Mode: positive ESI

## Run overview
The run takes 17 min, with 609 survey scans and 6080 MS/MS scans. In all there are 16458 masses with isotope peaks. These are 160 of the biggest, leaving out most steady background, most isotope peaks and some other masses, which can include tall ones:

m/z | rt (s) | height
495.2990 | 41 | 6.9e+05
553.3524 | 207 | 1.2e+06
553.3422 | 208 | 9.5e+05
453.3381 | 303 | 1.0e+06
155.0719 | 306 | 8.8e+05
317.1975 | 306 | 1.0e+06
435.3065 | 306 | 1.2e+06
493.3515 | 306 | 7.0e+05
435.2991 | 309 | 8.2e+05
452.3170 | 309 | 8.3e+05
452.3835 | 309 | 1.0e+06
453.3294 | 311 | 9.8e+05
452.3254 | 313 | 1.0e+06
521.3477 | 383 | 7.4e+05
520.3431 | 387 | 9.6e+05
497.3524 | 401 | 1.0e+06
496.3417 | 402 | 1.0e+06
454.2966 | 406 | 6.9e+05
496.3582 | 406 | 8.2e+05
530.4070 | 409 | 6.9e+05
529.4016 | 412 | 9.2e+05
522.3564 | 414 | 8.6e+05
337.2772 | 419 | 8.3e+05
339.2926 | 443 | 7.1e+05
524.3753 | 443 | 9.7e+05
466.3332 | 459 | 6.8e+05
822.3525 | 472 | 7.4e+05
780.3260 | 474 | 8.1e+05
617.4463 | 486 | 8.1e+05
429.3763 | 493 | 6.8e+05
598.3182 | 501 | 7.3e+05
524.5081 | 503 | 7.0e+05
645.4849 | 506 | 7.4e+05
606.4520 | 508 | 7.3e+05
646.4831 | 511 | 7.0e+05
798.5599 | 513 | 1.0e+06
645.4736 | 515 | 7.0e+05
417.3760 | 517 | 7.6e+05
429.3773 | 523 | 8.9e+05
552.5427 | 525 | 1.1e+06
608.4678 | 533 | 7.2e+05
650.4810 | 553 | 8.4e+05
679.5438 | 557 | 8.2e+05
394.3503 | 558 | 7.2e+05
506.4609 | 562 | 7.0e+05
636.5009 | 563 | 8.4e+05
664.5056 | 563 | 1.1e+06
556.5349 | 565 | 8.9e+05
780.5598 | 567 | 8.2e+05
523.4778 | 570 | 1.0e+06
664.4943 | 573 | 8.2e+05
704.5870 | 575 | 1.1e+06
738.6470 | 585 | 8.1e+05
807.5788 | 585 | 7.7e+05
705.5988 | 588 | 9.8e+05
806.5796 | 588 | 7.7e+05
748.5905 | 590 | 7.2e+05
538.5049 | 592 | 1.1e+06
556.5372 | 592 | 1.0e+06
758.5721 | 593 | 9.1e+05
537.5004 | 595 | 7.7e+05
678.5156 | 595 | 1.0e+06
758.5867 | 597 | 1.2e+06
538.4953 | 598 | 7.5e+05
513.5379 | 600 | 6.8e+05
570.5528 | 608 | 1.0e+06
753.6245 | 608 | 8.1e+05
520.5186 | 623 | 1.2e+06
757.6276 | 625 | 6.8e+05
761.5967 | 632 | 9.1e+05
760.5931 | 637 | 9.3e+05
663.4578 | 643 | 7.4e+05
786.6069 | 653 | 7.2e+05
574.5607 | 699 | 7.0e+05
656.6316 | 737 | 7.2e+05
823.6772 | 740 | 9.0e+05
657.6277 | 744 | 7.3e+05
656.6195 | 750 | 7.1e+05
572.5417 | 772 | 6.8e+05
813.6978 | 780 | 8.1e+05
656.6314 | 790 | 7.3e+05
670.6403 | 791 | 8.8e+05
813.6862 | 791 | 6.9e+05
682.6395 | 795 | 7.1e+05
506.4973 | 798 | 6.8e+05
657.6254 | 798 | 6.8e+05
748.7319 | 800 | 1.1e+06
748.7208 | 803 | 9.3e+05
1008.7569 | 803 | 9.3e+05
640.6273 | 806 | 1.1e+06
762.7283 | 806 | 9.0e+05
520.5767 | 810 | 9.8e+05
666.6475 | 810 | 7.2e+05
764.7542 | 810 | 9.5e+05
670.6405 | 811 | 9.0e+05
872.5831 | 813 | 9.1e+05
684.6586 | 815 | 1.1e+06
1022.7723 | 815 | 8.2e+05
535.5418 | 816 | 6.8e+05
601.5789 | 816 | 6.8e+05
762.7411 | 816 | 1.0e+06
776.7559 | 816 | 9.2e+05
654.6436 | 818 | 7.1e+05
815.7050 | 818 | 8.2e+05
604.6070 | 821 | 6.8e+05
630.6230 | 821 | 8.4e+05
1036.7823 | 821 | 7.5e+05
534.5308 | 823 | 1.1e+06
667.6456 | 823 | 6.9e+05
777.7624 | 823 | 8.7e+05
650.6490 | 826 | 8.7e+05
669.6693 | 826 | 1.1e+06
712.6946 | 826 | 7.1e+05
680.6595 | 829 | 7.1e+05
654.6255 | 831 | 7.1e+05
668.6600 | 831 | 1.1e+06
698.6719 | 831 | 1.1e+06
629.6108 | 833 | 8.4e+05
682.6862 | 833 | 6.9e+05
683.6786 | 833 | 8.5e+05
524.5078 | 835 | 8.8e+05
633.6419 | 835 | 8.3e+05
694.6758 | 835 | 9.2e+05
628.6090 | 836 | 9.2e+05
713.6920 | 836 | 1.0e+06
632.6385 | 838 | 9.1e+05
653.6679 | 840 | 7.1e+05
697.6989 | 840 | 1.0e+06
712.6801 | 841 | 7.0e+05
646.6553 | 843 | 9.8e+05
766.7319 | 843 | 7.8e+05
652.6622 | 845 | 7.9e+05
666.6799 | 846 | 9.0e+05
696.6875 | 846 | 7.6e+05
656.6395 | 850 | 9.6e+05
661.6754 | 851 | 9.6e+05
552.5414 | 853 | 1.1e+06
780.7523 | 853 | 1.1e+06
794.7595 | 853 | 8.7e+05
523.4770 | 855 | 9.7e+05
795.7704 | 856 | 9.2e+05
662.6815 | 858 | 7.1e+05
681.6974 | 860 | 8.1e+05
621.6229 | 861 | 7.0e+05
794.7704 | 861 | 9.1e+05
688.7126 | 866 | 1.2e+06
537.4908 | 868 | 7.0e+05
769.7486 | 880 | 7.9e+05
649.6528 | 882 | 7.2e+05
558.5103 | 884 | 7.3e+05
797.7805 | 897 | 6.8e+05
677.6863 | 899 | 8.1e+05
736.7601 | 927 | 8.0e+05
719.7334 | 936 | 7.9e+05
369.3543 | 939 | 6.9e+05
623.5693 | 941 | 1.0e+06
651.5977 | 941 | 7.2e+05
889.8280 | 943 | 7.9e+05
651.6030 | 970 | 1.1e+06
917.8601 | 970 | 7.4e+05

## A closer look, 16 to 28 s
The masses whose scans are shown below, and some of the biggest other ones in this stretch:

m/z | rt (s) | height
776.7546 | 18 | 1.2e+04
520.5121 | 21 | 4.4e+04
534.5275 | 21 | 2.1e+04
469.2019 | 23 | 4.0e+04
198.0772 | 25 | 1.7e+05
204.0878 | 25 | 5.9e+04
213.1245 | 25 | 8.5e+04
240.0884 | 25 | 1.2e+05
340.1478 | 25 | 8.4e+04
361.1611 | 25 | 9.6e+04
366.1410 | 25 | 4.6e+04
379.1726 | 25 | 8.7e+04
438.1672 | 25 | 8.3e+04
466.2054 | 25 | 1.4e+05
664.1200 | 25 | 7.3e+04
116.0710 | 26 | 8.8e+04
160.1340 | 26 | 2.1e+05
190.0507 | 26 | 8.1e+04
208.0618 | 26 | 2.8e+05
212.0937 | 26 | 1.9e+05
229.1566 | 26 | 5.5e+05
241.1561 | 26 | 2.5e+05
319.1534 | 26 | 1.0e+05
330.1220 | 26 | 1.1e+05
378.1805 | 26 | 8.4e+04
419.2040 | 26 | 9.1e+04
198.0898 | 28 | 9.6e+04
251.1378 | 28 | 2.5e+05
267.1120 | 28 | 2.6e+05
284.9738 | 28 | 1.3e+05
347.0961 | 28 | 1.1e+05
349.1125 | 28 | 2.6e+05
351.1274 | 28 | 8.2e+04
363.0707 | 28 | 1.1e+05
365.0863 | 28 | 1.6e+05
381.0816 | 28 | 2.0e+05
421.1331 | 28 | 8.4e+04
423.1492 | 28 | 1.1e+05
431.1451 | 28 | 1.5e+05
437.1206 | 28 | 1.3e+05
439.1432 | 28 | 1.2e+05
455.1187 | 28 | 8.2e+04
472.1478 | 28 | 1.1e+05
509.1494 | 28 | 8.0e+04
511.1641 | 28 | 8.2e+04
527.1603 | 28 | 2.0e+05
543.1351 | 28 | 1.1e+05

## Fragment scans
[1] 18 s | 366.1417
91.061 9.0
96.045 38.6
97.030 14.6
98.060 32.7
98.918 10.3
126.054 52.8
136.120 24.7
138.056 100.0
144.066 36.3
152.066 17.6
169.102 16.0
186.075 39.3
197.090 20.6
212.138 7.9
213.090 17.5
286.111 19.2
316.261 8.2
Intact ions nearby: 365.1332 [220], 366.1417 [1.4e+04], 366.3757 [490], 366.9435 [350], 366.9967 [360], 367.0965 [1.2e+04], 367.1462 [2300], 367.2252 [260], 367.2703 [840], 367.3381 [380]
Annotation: Composition C14H24NO10+; not identified further. Confidence 0.99. Likely class: Organooxygen compounds.
Peak formulas, by exact mass: m/z 96.045 C5H6NO+; m/z 97.030 C5H5O2+; m/z 98.060 C5H8NO+; m/z 138.056 C7H8NO2+; m/z 144.066 C6H10NO3+; m/z 169.102 C13H13+

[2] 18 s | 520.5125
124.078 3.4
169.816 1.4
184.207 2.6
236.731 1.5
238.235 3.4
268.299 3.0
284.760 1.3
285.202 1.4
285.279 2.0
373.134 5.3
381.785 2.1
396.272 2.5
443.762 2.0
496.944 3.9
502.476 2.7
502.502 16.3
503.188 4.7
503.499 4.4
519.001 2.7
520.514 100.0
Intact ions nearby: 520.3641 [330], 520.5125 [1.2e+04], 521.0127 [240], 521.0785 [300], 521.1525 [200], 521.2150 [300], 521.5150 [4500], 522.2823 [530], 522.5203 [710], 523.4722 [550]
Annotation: Tentative composition C34H66NO2+.

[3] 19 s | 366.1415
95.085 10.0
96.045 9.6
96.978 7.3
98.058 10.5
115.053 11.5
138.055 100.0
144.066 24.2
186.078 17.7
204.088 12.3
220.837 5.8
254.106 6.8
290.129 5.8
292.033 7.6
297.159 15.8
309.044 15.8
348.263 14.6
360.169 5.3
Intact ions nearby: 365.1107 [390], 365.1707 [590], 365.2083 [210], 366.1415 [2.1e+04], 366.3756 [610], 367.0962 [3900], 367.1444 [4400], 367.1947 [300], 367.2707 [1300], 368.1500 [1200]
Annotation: Composition C14H24NO10+; not identified further. Confidence 0.97. Likely class: Organooxygen compounds.
Peak formulas, by exact mass: m/z 96.045 C5H6NO+; m/z 138.055 C7H8NO2+; m/z 144.066 C6H10NO3+; m/z 186.078 C8H12NO4+; m/z 204.088 C8H14NO5+

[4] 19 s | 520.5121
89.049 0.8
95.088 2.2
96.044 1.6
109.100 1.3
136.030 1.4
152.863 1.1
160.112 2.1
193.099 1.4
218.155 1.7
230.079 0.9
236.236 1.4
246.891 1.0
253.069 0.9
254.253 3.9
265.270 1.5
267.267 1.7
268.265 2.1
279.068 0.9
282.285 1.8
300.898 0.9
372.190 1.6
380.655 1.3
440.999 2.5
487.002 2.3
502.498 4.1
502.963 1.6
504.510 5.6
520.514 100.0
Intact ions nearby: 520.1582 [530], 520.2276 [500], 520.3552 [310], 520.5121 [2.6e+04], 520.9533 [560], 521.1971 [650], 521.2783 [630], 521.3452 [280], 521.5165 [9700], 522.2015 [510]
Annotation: Tentative composition C34H66NO2+. A better scan would help confirm this.

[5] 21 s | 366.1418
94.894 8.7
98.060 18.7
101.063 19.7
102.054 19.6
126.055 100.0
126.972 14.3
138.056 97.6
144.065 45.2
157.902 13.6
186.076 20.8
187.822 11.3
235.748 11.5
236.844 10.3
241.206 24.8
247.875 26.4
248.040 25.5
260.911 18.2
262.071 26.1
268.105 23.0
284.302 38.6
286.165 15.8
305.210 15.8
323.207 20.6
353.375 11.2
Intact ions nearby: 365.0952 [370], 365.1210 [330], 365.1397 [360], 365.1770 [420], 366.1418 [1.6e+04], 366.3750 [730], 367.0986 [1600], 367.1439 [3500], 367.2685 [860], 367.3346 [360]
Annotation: Composition C14H24NO10+; not identified further. Confidence 0.97. Likely class: Organooxygen compounds.
Peak formulas, by exact mass: m/z 98.060 C5H8NO+; m/z 102.054 C4H8NO2+; m/z 126.055 C6H8NO2+; m/z 138.056 C7H8NO2+; m/z 144.065 C6H10NO3+; m/z 186.076 C8H12NO4+; m/z 248.040 C8H10NO8+; m/z 262.071 C13H12NO5+; m/z 268.105 C9H18NO8+

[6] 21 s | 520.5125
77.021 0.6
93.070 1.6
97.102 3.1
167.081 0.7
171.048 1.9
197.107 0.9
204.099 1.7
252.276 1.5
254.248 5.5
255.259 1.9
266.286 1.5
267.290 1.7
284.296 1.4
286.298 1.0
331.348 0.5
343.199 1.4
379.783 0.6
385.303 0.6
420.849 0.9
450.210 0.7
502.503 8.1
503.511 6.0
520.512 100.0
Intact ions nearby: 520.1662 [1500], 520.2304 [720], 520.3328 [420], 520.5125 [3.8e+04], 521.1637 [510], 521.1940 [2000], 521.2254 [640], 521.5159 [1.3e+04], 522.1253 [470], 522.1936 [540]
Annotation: Likely formula C34H67NO3 ([M+H-H2O]+, ion C34H66NO2+). Confidence 0.77.
Peak formulas, by exact mass: m/z 93.070 C7H9+; m/z 97.102 C7H13+; m/z 254.248 C16H32NO+; m/z 266.286 C18H36N+; m/z 284.296 C18H38NO+; m/z 502.503 C34H64NO+; m/z 520.512 C34H66NO2+ precursor

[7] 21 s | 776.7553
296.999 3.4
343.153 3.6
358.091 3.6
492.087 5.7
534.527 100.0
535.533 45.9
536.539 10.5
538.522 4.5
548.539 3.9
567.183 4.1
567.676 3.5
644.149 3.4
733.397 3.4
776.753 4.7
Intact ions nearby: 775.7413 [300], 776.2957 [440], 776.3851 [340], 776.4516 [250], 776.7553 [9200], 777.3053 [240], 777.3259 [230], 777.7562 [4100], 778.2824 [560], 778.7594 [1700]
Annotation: Tentative composition C50H98NO4+. Confidence 0.68.
Peak formulas, by exact mass: m/z 534.527 C35H68NO2+; m/z 538.522 C34H68NO3+; m/z 776.753 C50H98NO4+ precursor

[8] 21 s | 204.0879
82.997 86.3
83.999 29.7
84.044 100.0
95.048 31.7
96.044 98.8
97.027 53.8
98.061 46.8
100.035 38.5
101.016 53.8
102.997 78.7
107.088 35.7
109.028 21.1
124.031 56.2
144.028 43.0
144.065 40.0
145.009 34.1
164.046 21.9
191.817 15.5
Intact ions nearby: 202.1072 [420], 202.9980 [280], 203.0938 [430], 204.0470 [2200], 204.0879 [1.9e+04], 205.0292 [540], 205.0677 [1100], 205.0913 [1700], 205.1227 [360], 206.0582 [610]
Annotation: Composition C8H14NO5+; not identified further. Possibly formed in the source.

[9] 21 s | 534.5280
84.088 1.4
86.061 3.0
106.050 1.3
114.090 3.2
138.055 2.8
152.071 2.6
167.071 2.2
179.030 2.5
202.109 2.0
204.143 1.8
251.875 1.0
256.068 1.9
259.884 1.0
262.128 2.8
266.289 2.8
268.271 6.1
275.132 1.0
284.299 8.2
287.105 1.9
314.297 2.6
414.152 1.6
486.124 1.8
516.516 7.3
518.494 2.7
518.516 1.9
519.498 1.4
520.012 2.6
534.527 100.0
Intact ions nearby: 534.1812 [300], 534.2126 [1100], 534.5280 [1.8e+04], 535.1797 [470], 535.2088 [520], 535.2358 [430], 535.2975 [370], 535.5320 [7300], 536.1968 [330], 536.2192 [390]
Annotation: Neutral losses: H2O to 516.516. Fragments with one fitting formula: 106.050 C3H8NO3+, 86.061 C4H8NO+.

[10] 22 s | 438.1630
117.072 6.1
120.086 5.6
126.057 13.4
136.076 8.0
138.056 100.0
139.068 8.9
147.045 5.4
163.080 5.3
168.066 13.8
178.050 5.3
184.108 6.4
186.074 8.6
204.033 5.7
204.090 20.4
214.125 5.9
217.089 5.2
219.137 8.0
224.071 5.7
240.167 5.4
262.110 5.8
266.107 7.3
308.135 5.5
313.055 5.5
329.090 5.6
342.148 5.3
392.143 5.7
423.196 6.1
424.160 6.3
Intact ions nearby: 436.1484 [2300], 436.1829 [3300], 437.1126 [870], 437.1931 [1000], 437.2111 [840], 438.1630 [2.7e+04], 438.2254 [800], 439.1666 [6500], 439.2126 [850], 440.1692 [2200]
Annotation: Tentative composition C17H28NO12+. Confidence 0.57.
Peak formulas, by exact mass: m/z 136.076 C8H10NO+; m/z 138.056 C7H8NO2+; m/z 147.045 C9H7O2+; m/z 168.066 C8H10NO3+; m/z 178.050 C9H8NO3+; m/z 219.137 C14H19O2+; m/z 224.071 C14H10NO2+; m/z 262.110 C14H16NO4+; m/z 308.135 C12H22NO8+; m/z 329.090 C14H17O9+

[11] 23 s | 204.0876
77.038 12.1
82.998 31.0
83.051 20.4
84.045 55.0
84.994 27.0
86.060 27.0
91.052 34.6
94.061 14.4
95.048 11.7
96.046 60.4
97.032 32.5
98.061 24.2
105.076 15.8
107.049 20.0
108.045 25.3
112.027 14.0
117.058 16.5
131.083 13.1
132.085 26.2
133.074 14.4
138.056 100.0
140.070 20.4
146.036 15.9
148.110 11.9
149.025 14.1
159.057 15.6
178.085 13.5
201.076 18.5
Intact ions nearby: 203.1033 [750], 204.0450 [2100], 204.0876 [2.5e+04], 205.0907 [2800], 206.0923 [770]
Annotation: Composition C8H14NO5+; not identified further. Possibly formed in the source. Confidence 0.95.
Peak formulas, by exact mass: m/z 77.038 C6H5+; m/z 84.045 C4H6NO+; m/z 86.060 C4H8NO+; m/z 96.046 C5H6NO+; m/z 98.061 C5H8NO+; m/z 107.049 C7H7O+; m/z 108.045 C6H6NO+; m/z 138.056 C7H8NO2+; m/z 140.070 C7H10NO2+

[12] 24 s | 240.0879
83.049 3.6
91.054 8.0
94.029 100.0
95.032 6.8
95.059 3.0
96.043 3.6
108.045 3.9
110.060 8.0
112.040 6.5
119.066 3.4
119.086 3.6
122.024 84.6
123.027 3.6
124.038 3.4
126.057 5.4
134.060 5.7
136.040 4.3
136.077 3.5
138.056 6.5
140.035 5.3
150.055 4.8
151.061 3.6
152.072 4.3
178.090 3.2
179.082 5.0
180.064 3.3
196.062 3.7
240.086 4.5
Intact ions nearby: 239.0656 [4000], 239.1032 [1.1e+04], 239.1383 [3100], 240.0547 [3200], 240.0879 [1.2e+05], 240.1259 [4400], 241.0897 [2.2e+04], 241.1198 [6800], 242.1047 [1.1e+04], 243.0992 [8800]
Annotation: Tentative composition C11H14NO5+. A better scan would help confirm this. Confidence 0.81.
Peak formulas, by exact mass: m/z 91.054 C7H7+; m/z 94.029 C5H4NO+; m/z 110.060 C6H8NO+; m/z 112.040 C5H6NO2+; m/z 122.024 C6H4NO2+; m/z 134.060 C8H8NO+; m/z 136.040 C7H6NO2+; m/z 138.056 C7H8NO2+; m/z 140.035 C6H6NO3+; m/z 150.055 C8H8NO2+; m/z 152.072 C8H10NO2+; m/z 240.086 C11H14NO5+ precursor

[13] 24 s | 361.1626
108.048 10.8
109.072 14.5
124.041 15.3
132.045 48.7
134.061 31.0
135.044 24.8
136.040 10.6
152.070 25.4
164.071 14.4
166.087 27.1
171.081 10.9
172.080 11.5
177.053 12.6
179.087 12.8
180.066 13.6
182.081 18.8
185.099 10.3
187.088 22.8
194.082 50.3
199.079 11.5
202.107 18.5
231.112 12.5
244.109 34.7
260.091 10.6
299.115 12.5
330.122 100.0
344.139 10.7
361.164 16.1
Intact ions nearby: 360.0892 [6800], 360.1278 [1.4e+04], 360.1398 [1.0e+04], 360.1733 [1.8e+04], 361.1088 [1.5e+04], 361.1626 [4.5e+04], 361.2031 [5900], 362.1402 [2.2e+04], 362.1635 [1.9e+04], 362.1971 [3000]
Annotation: Unknown.

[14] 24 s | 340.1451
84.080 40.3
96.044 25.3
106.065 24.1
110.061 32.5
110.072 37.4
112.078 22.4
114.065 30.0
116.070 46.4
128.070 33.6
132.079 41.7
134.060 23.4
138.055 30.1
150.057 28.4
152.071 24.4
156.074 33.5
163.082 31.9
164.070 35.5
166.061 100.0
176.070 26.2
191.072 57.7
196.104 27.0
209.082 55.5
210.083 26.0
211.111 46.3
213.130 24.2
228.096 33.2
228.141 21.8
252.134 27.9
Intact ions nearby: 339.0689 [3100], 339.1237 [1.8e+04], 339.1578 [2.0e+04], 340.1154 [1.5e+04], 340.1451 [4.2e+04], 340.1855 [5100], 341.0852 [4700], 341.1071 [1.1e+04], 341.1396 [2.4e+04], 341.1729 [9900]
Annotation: Fragments with one fitting formula: 116.070 C5H10NO2+, 110.061 C6H8NO+, 106.065 C7H8N+, 84.080 C5H10N+. Commonly read as 84.080 (lysine or pipecolate immonium), though other structures fit.

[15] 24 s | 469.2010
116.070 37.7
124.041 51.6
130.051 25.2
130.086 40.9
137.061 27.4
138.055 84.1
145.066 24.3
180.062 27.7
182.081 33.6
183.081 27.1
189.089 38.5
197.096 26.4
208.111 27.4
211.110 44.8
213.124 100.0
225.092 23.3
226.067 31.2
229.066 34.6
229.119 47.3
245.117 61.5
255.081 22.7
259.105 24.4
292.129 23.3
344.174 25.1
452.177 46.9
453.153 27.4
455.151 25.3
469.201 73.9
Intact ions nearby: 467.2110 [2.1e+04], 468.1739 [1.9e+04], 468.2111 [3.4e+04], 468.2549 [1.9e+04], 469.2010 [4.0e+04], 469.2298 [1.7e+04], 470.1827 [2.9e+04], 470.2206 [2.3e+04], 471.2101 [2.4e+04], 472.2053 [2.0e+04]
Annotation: Fragments with one fitting formula: 137.061 C8H9O2+, 130.051 C5H8NO3+.

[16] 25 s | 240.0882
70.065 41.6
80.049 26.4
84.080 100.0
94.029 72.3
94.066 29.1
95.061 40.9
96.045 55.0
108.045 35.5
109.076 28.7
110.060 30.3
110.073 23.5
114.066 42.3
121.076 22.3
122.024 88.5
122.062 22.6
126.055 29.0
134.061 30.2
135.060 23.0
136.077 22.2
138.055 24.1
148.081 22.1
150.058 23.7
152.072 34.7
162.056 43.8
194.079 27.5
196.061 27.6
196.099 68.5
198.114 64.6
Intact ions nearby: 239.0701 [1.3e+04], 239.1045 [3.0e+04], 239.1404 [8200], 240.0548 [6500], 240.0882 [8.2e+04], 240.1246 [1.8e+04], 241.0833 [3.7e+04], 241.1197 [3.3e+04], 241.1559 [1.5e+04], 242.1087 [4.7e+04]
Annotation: Tentative composition C11H14NO5+. Confidence 0.83.
Peak formulas, by exact mass: m/z 70.065 C4H8N+; m/z 80.049 C5H6N+; m/z 84.080 C5H10N+; m/z 94.029 C5H4NO+; m/z 94.066 C6H8N+; m/z 96.045 C5H6NO+; m/z 108.045 C6H6NO+; m/z 110.060 C6H8NO+; m/z 122.024 C6H4NO2+; m/z 126.055 C6H8NO2+; m/z 134.061 C8H8NO+; m/z 138.055 C7H8NO2+; m/z 152.072 C8H10NO2+; m/z 162.056 C9H8NO2+; m/z 196.061 C9H10NO4+; m/z 196.099 C10H14NO3+

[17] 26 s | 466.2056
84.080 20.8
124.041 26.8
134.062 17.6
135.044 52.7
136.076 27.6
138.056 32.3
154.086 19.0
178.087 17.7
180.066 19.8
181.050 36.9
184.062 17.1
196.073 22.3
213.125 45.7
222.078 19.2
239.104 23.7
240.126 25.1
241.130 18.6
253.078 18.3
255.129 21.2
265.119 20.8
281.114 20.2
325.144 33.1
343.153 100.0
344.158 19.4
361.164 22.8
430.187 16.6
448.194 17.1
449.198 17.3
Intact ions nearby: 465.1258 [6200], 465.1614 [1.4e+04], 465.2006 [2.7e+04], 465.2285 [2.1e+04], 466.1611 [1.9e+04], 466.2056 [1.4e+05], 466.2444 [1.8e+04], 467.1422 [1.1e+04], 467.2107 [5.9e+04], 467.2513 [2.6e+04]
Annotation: Neutral losses: H2O to 448.194. Fragments with one fitting formula: 124.041 C6H6NO2+, 84.080 C5H10N+. Commonly read as 84.080 (lysine or pipecolate immonium), though other structures fit.

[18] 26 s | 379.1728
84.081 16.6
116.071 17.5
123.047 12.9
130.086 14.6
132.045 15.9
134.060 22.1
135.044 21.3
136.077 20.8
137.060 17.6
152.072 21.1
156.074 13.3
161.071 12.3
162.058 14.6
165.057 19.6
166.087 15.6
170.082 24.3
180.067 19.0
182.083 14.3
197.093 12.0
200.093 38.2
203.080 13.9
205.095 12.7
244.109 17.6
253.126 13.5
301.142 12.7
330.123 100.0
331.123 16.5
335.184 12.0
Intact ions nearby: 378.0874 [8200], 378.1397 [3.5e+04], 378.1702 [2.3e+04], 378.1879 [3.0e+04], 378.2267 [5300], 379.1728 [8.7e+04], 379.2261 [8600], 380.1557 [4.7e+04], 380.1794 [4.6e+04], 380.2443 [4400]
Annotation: Fragments with one fitting formula: 152.072 C8H10NO2+, 136.077 C8H10NO+, 116.071 C5H10NO2+, 84.081 C5H10N+. Commonly read as 136.077 (tyrosine immonium), 84.081 (lysine or pipecolate immonium), though other structures fit.

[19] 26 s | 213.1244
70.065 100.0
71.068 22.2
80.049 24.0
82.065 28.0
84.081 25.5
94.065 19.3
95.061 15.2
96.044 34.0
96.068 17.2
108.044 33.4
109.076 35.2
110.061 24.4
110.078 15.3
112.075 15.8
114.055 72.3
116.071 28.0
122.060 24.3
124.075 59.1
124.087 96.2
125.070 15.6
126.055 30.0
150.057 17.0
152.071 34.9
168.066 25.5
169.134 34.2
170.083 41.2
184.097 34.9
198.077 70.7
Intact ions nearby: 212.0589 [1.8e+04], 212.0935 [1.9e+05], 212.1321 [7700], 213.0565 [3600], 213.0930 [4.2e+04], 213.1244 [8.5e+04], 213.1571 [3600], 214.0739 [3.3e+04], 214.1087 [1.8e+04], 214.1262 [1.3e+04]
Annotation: Tentative composition C10H17N2O3+. This spectrum alone may not be enough to confirm it. Confidence 0.80.
Peak formulas, by exact mass: m/z 70.065 C4H8N+; m/z 80.049 C5H6N+; m/z 82.065 C5H8N+; m/z 84.081 C5H10N+; m/z 94.065 C6H8N+; m/z 95.061 C5H7N2+; m/z 96.044 C5H6NO+; m/z 108.044 C6H6NO+; m/z 109.076 C6H9N2+; m/z 110.061 C6H8NO+; m/z 114.055 C5H8NO2+; m/z 116.071 C5H10NO2+; m/z 122.060 C7H8NO+; m/z 124.075 C7H10NO+; m/z 126.055 C6H8NO2+; m/z 152.071 C8H10NO2+; m/z 168.066 C8H10NO3+; m/z 169.134 C9H17N2O+; m/z 184.097 C9H14NO3+
Possible structures for C10H16N2O3 [M+H]+ (probability): Pro-Pro, O=C(O)C1CCCN1C(=O)C1CCCN1 0.36; none of these 0.64

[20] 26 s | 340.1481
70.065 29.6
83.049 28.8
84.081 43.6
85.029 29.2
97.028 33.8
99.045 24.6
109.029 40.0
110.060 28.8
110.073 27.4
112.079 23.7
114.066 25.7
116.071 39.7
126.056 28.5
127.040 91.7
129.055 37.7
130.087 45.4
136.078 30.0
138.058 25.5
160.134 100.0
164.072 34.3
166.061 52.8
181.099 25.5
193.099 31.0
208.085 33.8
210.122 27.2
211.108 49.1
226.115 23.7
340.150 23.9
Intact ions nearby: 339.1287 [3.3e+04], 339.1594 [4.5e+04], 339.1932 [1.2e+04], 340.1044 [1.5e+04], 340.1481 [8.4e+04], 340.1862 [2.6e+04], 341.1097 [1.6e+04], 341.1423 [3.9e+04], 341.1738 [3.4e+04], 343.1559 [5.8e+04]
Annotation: Fragments with one fitting formula: 127.040 C6H7O3+, 126.056 C6H8NO2+, 116.071 C5H10NO2+, 114.066 C4H8N3O+, 99.045 C5H7O2+, 85.029 C4H5O2+, 84.081 C5H10N+, 70.065 C4H8N+. Commonly read as 84.081 (lysine or pipecolate immonium), 70.065 (proline immonium), though other structures fit.

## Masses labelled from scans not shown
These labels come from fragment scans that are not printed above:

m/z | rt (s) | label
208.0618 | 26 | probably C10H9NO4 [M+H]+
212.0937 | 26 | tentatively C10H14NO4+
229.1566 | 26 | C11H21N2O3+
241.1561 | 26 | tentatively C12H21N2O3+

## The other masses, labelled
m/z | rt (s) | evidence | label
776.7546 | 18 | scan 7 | tentatively C50H98NO4+
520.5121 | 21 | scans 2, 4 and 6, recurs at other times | probably C34H67NO3 [M+H-H2O]+ (perhaps background, or a peak's tail)
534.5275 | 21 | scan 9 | not assigned
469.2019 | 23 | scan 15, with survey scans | probably an isotope peak of 466.2054
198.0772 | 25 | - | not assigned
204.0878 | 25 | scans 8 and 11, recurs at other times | probably C8H14NO5+ (perhaps background, or a peak's tail)
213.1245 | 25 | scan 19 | tentatively C10H17N2O3+
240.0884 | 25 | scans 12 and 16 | tentatively C11H14NO5+
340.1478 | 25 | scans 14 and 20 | not assigned
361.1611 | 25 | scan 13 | not assigned
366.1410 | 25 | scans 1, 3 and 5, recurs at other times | C14H24NO10+ (perhaps background, or a peak's tail)
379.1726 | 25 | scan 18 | not assigned
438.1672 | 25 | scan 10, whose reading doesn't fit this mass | not assigned
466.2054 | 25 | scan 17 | not assigned
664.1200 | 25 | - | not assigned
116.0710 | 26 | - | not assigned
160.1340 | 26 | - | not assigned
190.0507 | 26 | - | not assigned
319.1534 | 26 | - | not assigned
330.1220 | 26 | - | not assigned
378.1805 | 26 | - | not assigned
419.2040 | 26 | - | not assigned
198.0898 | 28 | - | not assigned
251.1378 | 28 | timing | probably [M+Na]+ of the molecule that gives 229.1566 (C11H20N2O3)
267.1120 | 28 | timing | probably [M+K]+ of the molecule that gives 229.1566 (C11H20N2O3)
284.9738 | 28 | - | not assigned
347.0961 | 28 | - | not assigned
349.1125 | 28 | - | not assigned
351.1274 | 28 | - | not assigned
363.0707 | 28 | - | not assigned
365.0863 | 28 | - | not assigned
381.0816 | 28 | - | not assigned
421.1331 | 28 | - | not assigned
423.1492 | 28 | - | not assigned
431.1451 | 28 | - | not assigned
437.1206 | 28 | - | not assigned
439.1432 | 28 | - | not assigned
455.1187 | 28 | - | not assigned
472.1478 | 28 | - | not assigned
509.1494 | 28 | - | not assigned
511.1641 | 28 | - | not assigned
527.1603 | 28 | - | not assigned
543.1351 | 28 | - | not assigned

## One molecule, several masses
- At 26 s, 3 masses probably come from one molecule, C11H20N2O3: 229.1566 [M+H]+, 251.1378 [M+Na]+ and 267.1120 [M+K]+.